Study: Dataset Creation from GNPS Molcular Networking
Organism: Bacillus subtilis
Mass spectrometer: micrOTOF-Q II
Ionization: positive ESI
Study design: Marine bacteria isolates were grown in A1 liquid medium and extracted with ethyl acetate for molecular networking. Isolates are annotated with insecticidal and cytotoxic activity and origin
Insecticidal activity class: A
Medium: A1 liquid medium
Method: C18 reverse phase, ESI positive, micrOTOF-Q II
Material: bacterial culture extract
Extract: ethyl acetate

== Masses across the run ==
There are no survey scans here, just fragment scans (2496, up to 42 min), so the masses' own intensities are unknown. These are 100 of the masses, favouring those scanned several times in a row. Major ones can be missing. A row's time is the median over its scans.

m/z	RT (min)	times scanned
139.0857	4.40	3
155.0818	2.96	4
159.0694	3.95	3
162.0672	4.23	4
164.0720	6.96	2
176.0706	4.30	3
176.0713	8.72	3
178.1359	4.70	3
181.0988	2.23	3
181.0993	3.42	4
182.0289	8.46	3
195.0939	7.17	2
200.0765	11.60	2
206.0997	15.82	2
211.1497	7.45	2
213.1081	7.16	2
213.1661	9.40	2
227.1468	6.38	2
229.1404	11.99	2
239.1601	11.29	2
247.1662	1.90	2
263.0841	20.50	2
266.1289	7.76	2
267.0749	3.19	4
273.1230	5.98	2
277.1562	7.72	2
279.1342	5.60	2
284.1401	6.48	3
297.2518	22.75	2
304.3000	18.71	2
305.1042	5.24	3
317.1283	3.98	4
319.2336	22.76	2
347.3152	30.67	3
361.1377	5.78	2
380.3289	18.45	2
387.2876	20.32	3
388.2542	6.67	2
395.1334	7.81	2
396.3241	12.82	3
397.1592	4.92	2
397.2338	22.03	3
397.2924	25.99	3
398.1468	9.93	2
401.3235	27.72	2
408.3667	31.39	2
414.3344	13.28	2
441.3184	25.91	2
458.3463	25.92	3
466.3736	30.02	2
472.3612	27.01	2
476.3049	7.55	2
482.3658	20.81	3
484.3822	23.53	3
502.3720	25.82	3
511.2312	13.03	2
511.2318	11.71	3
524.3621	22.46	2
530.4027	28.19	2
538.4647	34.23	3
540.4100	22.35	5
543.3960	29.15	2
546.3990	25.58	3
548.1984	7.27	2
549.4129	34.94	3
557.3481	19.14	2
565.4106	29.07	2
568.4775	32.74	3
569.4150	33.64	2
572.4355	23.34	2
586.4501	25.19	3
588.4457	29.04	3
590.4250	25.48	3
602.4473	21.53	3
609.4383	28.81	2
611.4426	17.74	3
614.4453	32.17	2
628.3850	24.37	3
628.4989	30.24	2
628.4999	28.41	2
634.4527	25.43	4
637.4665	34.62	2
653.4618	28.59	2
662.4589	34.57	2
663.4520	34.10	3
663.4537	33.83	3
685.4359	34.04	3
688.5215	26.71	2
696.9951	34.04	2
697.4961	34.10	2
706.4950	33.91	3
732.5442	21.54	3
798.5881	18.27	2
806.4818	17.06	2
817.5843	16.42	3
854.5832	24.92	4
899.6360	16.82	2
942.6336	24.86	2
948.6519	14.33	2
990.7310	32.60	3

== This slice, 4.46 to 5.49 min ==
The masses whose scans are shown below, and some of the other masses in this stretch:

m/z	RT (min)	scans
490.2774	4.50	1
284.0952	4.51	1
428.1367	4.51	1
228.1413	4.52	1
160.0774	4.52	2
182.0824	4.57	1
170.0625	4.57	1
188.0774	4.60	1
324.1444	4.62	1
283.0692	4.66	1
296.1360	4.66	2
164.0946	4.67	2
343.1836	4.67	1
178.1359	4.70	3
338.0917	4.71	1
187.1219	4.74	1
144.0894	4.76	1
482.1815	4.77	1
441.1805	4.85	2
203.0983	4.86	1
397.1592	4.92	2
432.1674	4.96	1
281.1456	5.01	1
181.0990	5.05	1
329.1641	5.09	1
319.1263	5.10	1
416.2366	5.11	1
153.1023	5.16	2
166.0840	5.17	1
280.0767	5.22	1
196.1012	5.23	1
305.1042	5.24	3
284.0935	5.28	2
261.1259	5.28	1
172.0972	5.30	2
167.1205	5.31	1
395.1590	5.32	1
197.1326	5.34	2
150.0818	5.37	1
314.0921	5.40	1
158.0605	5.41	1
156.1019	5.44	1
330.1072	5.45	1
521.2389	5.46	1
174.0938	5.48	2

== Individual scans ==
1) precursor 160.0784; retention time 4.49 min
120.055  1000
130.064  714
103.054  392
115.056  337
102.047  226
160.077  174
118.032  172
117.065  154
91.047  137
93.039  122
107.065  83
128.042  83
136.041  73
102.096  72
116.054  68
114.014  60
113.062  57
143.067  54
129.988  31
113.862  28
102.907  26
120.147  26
Neutral losses: C3H6 to 118.032, CH3NO to 115.056.

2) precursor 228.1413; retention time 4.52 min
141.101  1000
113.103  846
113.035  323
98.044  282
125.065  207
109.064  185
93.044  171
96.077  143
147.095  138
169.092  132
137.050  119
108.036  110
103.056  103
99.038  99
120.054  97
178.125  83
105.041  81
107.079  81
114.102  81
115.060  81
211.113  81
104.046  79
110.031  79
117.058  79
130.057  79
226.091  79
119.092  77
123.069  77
Best ion formula, uncertain: C15H18NO+. This scan alone may not settle the call. Some main peaks are unassigned, so the spectrum may be mixed.

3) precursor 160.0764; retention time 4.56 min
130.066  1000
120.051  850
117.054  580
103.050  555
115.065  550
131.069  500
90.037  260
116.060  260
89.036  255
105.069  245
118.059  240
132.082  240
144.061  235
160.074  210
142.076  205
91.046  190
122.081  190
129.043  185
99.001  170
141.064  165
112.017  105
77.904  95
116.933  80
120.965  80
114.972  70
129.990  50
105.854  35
Best ion formula, uncertain: C10H10NO+. Some main peaks are unassigned, so the spectrum may be mixed.

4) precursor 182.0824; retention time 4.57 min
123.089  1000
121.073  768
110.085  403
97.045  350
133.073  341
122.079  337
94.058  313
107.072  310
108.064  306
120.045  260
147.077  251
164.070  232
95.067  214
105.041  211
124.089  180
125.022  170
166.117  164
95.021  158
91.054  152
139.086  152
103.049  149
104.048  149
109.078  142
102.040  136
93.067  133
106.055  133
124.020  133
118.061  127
Neutral losses: H2O to 164.070. Small ions: 108.064 C3H10NO3+.

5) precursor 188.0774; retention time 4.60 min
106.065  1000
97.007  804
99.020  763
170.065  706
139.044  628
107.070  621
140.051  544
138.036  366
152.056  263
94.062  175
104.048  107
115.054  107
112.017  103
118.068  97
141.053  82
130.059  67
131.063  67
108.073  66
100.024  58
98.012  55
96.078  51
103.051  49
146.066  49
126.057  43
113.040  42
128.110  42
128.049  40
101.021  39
Neutral losses: H2O to 170.065, 2 H2O to 152.056.

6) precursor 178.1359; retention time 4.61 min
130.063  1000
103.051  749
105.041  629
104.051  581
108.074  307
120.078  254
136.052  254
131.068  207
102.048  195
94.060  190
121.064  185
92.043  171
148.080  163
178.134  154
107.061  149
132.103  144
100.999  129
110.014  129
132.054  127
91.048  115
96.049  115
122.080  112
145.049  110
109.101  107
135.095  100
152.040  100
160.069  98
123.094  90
No confident match or formula.

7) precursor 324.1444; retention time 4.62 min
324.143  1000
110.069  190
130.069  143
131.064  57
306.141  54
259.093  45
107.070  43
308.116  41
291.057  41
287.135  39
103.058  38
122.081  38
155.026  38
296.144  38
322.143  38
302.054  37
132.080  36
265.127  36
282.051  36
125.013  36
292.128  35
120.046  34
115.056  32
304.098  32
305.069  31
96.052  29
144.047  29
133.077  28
Unassigned.

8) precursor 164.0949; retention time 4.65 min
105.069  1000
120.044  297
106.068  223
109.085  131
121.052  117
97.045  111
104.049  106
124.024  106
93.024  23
Best ion formula, uncertain: C7H10N5+. This scan alone may not settle the call. Some main peaks are unassigned, so the spectrum may be mixed.

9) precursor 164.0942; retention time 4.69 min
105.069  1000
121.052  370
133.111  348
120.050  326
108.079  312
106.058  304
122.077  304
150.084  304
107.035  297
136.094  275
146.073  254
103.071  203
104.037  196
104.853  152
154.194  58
Best ion formula, uncertain: C7H10N5+. This scan alone may not settle the call. Some main peaks are unassigned, so the spectrum may be mixed.

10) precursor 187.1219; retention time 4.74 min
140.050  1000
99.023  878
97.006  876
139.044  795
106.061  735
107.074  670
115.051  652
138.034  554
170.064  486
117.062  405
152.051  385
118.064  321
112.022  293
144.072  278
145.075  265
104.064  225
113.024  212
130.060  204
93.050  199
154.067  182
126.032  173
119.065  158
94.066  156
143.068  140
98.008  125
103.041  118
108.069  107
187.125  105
Neutral losses: C3H6 to 145.075. Small ions: 94.066 C6H8N+.

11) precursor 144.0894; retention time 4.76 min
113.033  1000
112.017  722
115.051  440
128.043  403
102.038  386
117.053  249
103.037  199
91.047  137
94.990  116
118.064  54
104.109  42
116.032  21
No annotation.

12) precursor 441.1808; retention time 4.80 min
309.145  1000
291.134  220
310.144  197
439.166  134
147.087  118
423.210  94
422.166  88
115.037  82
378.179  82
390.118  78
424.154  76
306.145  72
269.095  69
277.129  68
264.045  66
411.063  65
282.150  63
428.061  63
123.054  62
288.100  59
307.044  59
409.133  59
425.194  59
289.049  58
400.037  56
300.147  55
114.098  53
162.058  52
Tentative formulas, best first: C27H25N2O4+ 0.18.

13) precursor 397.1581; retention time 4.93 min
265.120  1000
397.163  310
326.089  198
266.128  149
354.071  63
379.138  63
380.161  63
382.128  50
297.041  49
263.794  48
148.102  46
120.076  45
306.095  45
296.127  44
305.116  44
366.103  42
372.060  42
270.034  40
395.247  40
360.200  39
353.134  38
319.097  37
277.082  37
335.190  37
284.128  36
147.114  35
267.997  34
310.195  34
Tentative formulas, best first: C22H25N2O3S+ 0.20.

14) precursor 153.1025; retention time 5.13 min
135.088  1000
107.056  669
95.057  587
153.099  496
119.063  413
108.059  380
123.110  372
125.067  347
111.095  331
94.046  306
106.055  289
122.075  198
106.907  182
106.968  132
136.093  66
Ion formula C8H13N2O+; adduct and structure open. This scan alone may not settle the call. Some main peaks are unassigned, so the spectrum may be mixed.

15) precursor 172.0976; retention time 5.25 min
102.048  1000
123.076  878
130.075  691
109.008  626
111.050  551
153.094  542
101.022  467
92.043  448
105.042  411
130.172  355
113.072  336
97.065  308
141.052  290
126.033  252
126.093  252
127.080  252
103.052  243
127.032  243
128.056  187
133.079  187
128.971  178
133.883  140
Neutral losses: C2H5NO2 to 97.065. Small ions: 113.072 C5H9N2O+.

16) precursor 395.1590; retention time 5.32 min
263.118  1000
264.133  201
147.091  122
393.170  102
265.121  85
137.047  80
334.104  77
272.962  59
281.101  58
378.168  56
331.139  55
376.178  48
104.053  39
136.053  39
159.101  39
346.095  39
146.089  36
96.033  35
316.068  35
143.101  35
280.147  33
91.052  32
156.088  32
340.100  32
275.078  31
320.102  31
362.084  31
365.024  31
Neutral losses: C5H8O4 to 263.118. Tentative formulas, best first: C22H23N2O5+ 0.09.

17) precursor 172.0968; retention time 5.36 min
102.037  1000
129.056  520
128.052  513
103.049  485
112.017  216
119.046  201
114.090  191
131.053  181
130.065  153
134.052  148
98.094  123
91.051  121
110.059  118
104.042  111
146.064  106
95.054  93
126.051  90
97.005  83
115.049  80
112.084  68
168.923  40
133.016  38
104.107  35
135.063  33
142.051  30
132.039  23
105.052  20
Best ion formula, uncertain: C8H14NO3+. Some main peaks are unassigned, so the spectrum may be mixed.

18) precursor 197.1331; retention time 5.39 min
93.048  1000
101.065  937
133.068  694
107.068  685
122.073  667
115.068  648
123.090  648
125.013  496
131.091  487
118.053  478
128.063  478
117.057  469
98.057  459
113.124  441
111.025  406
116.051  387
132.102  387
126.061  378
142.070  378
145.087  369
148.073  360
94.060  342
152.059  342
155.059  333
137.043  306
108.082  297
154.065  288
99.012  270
Unknown.

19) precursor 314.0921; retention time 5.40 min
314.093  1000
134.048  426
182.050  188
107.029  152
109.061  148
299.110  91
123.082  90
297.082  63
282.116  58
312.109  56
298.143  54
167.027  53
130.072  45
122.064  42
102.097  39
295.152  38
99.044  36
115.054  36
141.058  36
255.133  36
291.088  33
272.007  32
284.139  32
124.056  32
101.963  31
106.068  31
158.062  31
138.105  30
Neutral losses: C5H8O4 to 182.050. Small ions: 123.082 C8H11O+.

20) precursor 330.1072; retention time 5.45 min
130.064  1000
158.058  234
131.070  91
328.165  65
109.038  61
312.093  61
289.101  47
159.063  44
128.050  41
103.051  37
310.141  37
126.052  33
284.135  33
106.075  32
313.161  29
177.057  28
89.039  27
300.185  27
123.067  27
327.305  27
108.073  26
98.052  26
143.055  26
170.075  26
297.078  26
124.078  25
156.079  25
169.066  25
Tentative formulas, best first: C16H16N3O5+ 0.09.

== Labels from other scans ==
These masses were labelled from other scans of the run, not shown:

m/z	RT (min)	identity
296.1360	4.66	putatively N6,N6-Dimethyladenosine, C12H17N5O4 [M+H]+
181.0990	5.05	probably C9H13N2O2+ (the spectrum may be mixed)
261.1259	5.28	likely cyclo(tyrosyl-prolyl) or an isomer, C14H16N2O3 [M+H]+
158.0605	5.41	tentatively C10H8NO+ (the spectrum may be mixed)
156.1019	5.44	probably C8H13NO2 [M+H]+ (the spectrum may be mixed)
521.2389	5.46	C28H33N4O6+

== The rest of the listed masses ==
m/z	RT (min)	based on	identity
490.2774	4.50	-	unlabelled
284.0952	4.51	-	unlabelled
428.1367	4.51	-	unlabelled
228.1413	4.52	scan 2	tentatively C15H18NO+ (the spectrum may be mixed)
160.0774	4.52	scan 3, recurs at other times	tentatively C10H10NO+ (the spectrum may be mixed) (perhaps background, or a peak's tail)
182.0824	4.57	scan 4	unlabelled
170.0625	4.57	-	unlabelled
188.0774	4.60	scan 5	unlabelled
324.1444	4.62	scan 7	unlabelled
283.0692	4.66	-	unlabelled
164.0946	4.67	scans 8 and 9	tentatively C7H10N5+ (the spectrum may be mixed)
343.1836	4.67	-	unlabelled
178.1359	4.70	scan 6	unlabelled
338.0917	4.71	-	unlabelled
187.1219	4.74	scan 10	unlabelled
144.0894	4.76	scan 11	unlabelled
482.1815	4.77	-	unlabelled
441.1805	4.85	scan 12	unlabelled
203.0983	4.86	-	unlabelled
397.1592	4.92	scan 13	unlabelled
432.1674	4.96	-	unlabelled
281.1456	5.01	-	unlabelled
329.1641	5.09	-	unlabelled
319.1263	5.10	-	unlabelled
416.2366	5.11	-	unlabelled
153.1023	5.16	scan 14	probably C8H13N2O+ (the spectrum may be mixed)
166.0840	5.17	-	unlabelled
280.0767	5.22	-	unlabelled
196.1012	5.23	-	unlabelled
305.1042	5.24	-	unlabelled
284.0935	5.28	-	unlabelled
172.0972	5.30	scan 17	tentatively C8H14NO3+ (the spectrum may be mixed)
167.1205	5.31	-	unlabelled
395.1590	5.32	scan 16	unlabelled
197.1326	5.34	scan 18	unlabelled
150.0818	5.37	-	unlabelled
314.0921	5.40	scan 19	unlabelled
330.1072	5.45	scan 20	unlabelled
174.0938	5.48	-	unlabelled